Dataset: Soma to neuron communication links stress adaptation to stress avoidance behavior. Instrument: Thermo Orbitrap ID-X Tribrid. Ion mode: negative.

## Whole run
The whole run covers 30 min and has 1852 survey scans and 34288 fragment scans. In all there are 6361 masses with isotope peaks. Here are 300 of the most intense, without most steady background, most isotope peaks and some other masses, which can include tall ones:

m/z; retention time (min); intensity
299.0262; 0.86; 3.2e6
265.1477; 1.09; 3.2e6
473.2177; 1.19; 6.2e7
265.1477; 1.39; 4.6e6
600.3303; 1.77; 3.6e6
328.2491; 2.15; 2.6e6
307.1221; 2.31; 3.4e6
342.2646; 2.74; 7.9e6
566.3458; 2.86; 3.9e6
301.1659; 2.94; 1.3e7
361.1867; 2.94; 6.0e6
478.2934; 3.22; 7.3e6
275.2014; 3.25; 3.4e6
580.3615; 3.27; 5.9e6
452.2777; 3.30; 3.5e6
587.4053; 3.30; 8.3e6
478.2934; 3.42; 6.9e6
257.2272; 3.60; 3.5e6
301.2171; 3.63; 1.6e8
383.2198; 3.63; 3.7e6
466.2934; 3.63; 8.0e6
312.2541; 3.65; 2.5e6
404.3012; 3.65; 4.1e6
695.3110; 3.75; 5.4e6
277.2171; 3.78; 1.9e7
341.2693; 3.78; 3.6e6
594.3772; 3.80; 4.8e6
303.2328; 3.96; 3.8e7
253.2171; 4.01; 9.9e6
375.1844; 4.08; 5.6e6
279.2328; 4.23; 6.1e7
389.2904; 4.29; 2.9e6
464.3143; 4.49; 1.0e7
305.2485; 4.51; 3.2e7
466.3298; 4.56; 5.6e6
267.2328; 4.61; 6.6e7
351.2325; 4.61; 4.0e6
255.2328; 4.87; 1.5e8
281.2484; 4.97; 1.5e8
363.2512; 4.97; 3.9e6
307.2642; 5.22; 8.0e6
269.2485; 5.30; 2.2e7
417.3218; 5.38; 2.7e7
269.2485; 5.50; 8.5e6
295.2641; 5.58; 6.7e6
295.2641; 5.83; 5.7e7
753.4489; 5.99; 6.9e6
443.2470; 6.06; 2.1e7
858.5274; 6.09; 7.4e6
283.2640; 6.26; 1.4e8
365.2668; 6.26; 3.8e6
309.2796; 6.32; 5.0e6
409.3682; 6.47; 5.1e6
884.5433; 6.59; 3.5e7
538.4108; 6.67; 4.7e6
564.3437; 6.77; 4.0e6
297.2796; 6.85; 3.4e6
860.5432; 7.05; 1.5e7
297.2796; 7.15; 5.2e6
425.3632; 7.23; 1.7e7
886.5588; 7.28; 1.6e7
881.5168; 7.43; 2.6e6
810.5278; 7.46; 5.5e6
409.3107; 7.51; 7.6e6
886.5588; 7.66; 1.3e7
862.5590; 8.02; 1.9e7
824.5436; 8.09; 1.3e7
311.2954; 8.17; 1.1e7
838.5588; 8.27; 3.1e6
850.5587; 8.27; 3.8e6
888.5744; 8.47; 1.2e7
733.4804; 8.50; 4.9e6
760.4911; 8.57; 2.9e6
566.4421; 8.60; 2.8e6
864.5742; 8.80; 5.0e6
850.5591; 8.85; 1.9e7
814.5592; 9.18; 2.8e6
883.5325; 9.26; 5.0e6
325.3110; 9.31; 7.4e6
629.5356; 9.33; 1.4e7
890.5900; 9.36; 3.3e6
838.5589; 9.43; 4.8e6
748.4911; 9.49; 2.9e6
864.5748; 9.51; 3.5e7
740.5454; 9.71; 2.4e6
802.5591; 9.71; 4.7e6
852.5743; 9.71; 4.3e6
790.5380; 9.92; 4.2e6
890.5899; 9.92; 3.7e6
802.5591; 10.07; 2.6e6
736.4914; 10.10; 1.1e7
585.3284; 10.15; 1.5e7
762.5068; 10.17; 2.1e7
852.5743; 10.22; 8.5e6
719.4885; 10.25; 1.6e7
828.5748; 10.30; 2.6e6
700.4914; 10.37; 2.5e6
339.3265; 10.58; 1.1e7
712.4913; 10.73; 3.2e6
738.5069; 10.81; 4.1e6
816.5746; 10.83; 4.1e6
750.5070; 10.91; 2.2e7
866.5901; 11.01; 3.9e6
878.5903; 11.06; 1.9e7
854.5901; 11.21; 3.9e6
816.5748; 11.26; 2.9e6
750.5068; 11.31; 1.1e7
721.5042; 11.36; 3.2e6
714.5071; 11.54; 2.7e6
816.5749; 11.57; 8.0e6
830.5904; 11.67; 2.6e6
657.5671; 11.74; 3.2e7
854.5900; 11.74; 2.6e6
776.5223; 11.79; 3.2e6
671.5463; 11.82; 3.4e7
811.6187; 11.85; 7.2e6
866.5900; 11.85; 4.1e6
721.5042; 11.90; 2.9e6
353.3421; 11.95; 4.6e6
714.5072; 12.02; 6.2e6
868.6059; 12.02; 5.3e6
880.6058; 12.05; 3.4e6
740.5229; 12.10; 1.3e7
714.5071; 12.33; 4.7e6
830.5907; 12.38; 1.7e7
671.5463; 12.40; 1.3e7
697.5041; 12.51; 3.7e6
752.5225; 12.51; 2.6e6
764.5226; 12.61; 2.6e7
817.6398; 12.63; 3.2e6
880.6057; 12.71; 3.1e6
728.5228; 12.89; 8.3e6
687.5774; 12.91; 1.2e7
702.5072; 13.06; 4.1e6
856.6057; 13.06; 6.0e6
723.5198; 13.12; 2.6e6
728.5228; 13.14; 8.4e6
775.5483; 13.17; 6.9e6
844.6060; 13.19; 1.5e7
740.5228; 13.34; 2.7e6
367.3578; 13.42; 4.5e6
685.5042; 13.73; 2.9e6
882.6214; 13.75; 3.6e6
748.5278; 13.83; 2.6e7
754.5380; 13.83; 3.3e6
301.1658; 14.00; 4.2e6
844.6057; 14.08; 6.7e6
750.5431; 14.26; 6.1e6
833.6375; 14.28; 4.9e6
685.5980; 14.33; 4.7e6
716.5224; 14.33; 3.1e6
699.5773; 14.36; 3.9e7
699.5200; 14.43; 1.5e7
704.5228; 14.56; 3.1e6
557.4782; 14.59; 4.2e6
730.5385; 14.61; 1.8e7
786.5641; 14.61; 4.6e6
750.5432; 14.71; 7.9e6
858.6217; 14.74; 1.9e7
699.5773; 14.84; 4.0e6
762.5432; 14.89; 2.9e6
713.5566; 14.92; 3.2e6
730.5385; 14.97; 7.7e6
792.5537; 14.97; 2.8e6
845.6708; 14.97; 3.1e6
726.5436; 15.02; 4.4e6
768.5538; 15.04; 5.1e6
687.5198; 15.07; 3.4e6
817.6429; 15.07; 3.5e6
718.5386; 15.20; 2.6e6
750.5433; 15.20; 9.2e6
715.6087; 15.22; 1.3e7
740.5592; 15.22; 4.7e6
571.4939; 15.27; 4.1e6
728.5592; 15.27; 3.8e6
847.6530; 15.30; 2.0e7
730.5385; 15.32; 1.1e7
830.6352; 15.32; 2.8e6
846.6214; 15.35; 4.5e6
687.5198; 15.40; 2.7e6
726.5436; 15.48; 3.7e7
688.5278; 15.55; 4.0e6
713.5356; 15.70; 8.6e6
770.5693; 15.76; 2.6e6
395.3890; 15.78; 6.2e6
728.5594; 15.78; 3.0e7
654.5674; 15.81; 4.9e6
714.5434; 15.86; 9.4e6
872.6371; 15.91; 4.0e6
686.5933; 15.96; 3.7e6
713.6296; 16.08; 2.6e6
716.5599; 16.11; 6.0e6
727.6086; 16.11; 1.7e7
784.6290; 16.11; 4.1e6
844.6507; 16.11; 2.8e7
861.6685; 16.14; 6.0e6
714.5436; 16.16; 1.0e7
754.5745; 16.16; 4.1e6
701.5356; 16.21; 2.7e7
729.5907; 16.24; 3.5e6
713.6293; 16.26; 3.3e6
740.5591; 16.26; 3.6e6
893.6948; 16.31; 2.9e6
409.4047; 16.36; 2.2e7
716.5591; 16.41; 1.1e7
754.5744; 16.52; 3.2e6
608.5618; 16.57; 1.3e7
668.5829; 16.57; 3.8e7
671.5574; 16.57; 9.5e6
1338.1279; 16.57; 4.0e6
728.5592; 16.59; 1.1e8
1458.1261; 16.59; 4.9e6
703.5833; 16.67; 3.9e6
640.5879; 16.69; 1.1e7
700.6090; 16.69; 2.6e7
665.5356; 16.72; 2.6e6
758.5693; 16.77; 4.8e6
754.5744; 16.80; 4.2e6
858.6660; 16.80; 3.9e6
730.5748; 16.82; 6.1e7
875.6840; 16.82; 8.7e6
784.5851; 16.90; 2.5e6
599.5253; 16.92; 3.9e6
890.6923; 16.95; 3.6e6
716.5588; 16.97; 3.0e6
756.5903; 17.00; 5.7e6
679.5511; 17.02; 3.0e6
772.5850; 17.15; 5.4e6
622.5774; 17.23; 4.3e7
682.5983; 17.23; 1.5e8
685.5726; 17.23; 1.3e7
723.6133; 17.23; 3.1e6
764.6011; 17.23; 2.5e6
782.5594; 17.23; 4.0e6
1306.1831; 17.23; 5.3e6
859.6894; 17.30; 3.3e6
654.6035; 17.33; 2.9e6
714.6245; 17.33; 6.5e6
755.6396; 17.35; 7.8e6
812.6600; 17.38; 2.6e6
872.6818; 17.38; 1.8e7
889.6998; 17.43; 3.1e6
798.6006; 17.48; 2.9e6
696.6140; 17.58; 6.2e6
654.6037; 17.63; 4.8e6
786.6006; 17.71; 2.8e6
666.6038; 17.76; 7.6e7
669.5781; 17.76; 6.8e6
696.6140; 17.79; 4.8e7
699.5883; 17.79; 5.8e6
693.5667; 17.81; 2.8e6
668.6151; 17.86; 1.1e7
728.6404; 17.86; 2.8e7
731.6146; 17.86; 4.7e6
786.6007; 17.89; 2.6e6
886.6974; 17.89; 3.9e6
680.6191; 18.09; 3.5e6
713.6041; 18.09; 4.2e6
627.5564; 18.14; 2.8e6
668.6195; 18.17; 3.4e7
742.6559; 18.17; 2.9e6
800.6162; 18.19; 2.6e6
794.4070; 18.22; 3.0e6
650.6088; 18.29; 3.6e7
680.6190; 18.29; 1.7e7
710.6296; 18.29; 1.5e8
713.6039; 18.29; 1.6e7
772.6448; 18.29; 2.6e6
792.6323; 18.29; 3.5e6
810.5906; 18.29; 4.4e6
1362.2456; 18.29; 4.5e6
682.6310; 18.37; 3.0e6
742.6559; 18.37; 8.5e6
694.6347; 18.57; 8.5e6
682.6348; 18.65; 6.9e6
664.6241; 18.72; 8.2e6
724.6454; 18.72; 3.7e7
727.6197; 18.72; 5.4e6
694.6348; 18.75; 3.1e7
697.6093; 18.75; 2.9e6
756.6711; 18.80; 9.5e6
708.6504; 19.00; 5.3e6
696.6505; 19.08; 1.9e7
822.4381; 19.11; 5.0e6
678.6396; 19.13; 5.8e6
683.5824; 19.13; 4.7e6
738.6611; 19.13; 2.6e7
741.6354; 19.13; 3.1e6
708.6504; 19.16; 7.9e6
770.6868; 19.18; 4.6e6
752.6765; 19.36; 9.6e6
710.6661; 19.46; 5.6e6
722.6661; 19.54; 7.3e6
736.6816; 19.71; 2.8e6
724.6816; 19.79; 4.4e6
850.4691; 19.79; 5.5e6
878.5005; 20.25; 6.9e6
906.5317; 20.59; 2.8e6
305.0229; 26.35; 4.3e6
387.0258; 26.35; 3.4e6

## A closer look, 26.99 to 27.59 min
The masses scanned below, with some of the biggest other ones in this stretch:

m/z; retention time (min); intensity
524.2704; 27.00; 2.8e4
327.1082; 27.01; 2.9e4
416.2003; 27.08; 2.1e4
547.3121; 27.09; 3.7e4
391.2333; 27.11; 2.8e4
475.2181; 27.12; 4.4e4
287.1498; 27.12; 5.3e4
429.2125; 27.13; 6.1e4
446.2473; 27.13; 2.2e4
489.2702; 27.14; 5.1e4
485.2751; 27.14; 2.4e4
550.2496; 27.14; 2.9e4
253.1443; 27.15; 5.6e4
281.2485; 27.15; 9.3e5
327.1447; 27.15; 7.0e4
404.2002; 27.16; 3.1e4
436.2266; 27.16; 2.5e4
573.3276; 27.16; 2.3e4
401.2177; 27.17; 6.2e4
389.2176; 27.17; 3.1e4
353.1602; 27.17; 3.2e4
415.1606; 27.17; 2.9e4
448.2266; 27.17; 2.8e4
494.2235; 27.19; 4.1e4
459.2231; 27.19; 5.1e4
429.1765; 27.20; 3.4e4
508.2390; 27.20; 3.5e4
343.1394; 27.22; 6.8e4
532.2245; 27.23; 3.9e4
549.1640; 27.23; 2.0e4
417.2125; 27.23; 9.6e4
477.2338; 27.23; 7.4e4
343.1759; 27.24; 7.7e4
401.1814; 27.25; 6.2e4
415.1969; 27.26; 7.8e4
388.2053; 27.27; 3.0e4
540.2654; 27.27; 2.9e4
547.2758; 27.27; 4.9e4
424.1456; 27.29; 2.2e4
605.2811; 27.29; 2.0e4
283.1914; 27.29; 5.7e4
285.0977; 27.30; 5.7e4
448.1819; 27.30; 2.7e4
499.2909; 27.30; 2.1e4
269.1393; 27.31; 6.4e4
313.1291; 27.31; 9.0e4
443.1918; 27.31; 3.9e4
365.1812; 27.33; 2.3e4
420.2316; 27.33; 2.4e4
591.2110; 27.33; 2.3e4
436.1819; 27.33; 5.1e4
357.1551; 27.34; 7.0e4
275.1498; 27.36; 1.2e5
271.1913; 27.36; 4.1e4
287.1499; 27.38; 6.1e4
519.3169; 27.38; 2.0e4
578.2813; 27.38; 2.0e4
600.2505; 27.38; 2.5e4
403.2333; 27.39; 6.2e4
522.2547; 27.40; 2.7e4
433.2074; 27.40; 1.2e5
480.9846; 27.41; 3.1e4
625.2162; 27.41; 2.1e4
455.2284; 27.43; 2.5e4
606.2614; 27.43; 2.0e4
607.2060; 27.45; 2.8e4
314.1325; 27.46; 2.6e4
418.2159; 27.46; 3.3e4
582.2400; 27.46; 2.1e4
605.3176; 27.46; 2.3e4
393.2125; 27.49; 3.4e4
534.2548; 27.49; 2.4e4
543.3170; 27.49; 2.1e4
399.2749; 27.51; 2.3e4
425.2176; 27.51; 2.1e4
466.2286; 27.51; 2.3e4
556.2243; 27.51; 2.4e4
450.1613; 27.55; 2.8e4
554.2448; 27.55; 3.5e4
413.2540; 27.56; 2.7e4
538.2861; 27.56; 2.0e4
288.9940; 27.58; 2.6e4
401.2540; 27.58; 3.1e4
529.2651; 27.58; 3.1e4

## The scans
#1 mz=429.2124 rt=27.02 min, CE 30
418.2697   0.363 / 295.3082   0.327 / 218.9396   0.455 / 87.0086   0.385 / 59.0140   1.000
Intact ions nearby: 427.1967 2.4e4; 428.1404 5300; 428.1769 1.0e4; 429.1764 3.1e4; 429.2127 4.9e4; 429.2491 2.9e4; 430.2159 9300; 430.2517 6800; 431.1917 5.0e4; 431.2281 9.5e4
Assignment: Ion formula C21H33O9-; adduct and structure open. This ion alone may not settle the call.

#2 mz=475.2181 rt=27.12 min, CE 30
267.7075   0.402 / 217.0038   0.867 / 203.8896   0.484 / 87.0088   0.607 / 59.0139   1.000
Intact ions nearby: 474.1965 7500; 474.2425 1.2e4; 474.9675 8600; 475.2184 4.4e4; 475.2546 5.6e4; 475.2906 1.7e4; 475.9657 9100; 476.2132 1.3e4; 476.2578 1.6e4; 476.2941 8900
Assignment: Ion formula probably C22H35O11-. This ion alone may not settle the call. Much of the strong signal is not assigned to this ion. The spectrum may be mixed.

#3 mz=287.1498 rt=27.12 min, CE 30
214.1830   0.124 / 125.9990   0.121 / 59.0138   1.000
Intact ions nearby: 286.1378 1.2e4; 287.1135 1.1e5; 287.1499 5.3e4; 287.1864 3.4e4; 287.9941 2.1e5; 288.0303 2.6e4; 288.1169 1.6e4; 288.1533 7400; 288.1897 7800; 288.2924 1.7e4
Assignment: Ion formula probably C14H23O6-. The spectrum may be mixed.

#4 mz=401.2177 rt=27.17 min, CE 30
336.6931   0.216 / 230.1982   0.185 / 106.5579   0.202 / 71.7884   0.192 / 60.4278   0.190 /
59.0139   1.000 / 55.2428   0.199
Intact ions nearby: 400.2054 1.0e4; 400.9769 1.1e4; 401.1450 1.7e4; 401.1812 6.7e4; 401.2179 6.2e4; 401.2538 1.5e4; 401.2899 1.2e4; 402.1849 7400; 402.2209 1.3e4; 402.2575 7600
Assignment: Ion formula probably C20H33O8-. Much of the strong signal is not assigned to this ion. The spectrum may be mixed.

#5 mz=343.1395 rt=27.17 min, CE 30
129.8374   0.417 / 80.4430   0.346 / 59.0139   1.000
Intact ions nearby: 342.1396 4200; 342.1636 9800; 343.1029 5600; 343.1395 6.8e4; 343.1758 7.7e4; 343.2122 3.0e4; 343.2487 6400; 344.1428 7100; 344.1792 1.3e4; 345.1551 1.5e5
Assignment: Ion formula C16H23O8-; adduct and structure open. A better scan would help confirm this. The spectrum may be mixed.

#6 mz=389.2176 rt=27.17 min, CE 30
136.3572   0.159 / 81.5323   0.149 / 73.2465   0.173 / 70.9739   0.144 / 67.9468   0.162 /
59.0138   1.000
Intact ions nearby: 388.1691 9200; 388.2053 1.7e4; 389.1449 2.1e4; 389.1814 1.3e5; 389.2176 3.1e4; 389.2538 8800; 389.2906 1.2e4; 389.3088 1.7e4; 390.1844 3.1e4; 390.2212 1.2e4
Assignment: Ion formula probably C19H33O8-. The spectrum may be mixed.

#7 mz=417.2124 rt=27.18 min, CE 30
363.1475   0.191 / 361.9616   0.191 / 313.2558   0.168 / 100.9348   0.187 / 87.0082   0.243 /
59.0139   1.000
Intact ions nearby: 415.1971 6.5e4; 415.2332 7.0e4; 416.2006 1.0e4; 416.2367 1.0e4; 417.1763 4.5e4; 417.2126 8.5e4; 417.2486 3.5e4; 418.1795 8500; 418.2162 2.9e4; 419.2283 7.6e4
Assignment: Assigned ions: 87.0082 C3H3O3-, 59.0139 C2H3O2-. Ion formula probably C20H33O9-.

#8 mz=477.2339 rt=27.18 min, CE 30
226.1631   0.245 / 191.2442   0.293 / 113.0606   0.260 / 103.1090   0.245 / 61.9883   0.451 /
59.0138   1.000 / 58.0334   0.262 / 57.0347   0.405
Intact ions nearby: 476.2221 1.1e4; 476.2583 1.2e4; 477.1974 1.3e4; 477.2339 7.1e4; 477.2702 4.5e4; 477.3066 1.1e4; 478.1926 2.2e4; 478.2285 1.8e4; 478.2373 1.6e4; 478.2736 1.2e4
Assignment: Ion formula probably C22H37O11-. A better scan would help confirm this. The spectrum may be mixed.

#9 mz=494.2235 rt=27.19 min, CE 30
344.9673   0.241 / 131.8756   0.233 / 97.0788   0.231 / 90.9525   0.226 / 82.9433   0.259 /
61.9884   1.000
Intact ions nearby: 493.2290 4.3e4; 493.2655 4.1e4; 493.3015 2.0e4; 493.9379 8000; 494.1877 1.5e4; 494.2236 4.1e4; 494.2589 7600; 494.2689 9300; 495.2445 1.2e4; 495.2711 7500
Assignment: Tentative formulas, best first: C21H36NO12- 0.20.

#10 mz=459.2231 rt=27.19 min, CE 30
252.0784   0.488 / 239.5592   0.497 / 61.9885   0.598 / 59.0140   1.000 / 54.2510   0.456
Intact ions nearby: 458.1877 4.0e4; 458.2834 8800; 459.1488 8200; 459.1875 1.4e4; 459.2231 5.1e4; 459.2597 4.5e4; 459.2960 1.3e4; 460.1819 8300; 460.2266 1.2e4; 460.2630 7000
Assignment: Ion formula probably C22H35O10-. A better scan would help confirm this. Much of the strong signal is not assigned to this ion. The spectrum may be mixed.

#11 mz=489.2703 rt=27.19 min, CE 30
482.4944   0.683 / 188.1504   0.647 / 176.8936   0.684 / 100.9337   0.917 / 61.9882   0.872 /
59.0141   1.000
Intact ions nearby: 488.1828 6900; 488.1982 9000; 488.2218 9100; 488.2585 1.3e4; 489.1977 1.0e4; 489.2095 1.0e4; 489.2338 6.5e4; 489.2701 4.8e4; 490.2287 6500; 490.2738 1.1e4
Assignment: Ion formula probably C24H41O10-. A better scan would help confirm this. Much of the strong signal is not assigned to this ion. The spectrum may be mixed.

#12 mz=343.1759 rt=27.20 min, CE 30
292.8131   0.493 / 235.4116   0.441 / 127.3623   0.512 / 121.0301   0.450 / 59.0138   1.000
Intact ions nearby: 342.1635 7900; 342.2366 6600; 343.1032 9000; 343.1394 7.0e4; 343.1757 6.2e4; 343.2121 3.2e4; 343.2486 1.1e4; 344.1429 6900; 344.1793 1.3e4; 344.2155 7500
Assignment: Ion formula probably C17H27O7-. The spectrum may be mixed.

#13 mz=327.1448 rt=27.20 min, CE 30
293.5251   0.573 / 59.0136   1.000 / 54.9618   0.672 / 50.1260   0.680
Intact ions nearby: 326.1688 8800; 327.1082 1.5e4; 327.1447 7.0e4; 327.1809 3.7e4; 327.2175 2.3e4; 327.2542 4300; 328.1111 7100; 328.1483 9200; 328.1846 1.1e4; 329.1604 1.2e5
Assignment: Ion formula probably C16H23O7-. A better scan would help confirm this. Much of the strong signal is not assigned to this ion. The spectrum may be mixed.

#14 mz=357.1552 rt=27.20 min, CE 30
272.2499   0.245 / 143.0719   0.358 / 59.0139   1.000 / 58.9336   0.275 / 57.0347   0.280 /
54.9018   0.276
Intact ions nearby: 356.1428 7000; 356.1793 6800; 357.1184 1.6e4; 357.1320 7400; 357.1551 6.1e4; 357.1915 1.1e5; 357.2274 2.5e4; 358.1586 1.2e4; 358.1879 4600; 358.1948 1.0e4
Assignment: Ion formula probably C17H25O8-. A better scan would help confirm this. The spectrum may be mixed.

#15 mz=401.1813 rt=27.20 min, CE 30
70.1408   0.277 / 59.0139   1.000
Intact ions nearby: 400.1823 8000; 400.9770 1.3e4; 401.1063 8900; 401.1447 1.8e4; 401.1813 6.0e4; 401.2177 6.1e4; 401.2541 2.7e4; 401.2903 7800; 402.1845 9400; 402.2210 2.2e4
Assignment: Ion formula C19H29O9-; adduct and structure open. A better scan would help confirm this. The spectrum may be mixed.

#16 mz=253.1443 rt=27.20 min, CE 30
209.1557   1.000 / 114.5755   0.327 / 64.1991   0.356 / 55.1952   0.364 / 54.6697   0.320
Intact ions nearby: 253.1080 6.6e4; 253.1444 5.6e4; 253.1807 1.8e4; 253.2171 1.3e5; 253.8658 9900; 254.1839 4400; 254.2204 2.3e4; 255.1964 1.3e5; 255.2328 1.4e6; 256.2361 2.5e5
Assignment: Ion formula C14H21O4-; adduct and structure open. A better scan would help confirm this. The spectrum may be mixed.

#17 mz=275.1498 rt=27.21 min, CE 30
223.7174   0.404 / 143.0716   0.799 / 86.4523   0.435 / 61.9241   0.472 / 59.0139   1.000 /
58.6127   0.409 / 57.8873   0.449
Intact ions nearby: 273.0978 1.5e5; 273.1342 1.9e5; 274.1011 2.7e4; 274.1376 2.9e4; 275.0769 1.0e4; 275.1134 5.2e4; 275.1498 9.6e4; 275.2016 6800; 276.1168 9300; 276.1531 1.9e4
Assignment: Fragments: 143.0716 C7H11O3-, 59.0139 C2H3O2-. Ion formula C13H23O6-; adduct and structure open. Much of the strong signal is not assigned to this ion.

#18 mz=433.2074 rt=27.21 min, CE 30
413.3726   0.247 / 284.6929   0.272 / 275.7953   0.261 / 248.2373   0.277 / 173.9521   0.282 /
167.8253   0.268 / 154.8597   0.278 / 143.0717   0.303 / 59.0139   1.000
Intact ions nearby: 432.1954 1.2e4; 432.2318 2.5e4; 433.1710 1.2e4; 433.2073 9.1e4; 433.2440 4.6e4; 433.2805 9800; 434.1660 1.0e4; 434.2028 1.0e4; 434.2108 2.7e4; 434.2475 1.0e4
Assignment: Ion formula probably C20H33O10-. A better scan would help confirm this. Much of the strong signal is not assigned to this ion.

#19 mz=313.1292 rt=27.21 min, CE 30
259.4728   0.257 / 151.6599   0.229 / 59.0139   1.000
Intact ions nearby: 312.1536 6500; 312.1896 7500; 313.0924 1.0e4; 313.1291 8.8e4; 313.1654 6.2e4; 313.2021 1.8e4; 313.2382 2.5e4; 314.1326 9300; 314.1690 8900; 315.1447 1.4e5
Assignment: Ion formula probably C15H21O7-. A better scan would help confirm this. The spectrum may be mixed.

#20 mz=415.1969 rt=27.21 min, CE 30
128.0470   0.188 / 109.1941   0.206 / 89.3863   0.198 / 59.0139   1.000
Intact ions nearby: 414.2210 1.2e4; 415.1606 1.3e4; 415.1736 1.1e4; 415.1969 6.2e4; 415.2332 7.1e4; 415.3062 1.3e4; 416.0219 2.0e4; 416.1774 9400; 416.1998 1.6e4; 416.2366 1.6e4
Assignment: Ion formula C20H31O9-; adduct and structure open. A better scan would help confirm this. The spectrum may be mixed.

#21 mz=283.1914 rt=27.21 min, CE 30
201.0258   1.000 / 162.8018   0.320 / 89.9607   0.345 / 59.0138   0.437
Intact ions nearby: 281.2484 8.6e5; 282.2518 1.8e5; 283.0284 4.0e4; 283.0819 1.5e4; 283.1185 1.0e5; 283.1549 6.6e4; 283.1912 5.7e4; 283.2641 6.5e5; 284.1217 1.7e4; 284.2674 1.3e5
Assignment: Ion formula probably C16H27O4-. A better scan would help confirm this. The spectrum may be mixed.

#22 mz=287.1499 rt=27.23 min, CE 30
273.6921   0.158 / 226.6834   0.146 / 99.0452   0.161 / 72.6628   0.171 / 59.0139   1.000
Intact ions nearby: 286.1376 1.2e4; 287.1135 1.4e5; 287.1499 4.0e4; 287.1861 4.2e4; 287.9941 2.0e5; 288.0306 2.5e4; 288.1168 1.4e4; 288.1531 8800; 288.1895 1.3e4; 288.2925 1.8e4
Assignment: Fragments: 99.0452 C5H7O2-, 59.0139 C2H3O2-. Ion formula C14H23O6-; adduct and structure open. The spectrum may be mixed.

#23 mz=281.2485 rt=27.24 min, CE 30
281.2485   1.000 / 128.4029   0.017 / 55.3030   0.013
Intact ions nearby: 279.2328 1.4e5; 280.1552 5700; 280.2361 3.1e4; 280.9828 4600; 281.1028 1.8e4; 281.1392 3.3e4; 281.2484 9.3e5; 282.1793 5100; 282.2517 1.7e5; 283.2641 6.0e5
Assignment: Ion formula probably C18H33O2-. A better scan would help confirm this.

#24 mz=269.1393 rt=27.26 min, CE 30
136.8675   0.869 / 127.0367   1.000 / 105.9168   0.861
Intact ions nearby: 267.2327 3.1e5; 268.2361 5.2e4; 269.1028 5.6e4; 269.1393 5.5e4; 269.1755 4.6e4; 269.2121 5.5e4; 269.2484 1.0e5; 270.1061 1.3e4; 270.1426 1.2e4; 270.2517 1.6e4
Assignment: Ion formula probably C14H21O5-. This ion alone may not settle the call. The spectrum may be mixed.

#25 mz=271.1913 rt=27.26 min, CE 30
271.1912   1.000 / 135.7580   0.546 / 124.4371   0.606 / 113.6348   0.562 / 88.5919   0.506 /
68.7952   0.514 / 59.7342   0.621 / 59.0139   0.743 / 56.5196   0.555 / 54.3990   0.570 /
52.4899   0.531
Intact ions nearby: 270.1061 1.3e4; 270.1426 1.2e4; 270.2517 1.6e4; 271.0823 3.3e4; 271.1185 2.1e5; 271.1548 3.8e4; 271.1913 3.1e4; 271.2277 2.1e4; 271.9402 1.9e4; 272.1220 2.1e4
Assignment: Ion formula probably C15H27O4-. A better scan would help confirm this. Much of the strong signal is not assigned to this ion. The spectrum may be mixed.

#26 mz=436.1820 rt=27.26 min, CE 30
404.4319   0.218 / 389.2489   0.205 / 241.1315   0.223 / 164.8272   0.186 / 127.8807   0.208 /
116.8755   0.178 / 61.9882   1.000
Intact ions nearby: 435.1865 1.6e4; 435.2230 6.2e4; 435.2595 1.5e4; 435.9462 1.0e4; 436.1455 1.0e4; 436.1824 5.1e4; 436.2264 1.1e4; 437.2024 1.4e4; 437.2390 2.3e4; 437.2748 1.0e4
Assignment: Tentative formulas, best first: C18H30NO11- 0.24.

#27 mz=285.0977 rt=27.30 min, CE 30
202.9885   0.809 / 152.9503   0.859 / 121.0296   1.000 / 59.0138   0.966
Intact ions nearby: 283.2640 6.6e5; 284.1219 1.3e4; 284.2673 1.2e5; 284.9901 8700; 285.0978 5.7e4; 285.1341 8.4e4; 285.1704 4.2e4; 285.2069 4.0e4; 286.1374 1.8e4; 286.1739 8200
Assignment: Fragment formulas: 121.0296 C7H5O2-, 59.0138 C2H3O2-. Ion formula probably C13H17O7-. The spectrum may be mixed.

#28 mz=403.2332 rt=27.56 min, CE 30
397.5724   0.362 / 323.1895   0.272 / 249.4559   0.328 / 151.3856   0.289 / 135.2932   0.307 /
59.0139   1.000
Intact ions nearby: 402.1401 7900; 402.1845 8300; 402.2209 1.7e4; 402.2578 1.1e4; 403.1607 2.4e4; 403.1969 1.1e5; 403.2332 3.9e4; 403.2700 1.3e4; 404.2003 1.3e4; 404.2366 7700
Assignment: Ion formula C20H35O8-; adduct and structure open. A better scan would help confirm this. Much of the strong signal is not assigned to this ion. The spectrum may be mixed.

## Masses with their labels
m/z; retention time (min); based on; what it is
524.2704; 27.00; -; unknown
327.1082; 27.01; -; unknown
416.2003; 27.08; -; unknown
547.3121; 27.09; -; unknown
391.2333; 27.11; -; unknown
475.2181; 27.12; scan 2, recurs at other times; tentatively C22H35O11- (the spectrum may be mixed) (perhaps background, or a peak's tail)
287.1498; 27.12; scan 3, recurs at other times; tentatively C14H23O6- (the spectrum may be mixed) (perhaps background, or a peak's tail)
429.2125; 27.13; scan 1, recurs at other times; probably C21H33O9- (perhaps background, or a peak's tail)
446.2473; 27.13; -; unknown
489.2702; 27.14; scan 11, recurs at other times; tentatively C24H41O10- (the spectrum may be mixed) (perhaps background, or a peak's tail)
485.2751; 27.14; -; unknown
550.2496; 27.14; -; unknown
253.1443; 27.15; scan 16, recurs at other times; probably C14H21O4- (the spectrum may be mixed) (perhaps background, or a peak's tail)
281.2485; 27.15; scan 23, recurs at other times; tentatively C18H33O2- (perhaps background, or a peak's tail)
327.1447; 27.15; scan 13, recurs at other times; tentatively C16H23O7- (the spectrum may be mixed) (perhaps background, or a peak's tail)
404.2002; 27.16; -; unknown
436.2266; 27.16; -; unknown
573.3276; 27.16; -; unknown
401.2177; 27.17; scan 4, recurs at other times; tentatively C20H33O8- (the spectrum may be mixed) (perhaps background, or a peak's tail)
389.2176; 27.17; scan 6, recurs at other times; tentatively C19H33O8- (the spectrum may be mixed) (perhaps background, or a peak's tail)
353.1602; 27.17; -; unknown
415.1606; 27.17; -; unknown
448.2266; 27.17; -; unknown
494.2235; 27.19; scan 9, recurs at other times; unknown (perhaps background, or a peak's tail)
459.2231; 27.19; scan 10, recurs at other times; tentatively C22H35O10- (the spectrum may be mixed) (perhaps background, or a peak's tail)
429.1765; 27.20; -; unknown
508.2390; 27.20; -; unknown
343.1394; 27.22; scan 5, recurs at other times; probably C16H23O8- (the spectrum may be mixed) (perhaps background, or a peak's tail)
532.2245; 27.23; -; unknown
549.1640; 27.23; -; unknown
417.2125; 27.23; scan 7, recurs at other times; tentatively C20H33O9- (perhaps background, or a peak's tail)
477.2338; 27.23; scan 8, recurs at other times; tentatively C22H37O11- (the spectrum may be mixed) (perhaps background, or a peak's tail)
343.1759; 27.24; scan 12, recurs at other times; tentatively C17H27O7- (the spectrum may be mixed) (perhaps background, or a peak's tail)
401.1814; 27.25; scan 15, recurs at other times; probably C19H29O9- (the spectrum may be mixed) (perhaps background, or a peak's tail)
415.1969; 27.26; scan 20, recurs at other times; probably C20H31O9- (the spectrum may be mixed) (perhaps background, or a peak's tail)
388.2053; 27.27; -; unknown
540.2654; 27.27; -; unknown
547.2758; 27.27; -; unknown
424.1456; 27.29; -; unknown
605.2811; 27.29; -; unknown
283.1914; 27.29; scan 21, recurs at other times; tentatively C16H27O4- (the spectrum may be mixed) (perhaps background, or a peak's tail)
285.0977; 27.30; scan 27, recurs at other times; tentatively C13H17O7- (the spectrum may be mixed) (perhaps background, or a peak's tail)
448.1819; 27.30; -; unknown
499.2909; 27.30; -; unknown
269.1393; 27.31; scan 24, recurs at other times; tentatively C14H21O5- (the spectrum may be mixed) (perhaps background, or a peak's tail)
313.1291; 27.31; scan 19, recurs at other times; tentatively C15H21O7- (the spectrum may be mixed) (perhaps background, or a peak's tail)
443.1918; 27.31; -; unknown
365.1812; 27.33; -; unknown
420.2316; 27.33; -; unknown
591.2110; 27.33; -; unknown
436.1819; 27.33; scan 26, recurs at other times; unknown (perhaps background, or a peak's tail)
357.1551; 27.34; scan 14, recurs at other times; tentatively C17H25O8- (the spectrum may be mixed) (perhaps background, or a peak's tail)
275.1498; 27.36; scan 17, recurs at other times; probably C13H23O6- (the spectrum may be mixed) (perhaps background, or a peak's tail)
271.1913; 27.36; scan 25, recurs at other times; tentatively C15H27O4- (the spectrum may be mixed) (perhaps background, or a peak's tail)
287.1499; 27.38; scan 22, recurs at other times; C14H23O6- (the spectrum may be mixed) (perhaps background, or a peak's tail)
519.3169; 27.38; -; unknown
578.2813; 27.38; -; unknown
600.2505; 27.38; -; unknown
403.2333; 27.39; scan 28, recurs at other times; probably C20H35O8- (the spectrum may be mixed) (perhaps background, or a peak's tail)
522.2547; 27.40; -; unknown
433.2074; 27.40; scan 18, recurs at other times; tentatively C20H33O10- (the spectrum may be mixed) (perhaps background, or a peak's tail)
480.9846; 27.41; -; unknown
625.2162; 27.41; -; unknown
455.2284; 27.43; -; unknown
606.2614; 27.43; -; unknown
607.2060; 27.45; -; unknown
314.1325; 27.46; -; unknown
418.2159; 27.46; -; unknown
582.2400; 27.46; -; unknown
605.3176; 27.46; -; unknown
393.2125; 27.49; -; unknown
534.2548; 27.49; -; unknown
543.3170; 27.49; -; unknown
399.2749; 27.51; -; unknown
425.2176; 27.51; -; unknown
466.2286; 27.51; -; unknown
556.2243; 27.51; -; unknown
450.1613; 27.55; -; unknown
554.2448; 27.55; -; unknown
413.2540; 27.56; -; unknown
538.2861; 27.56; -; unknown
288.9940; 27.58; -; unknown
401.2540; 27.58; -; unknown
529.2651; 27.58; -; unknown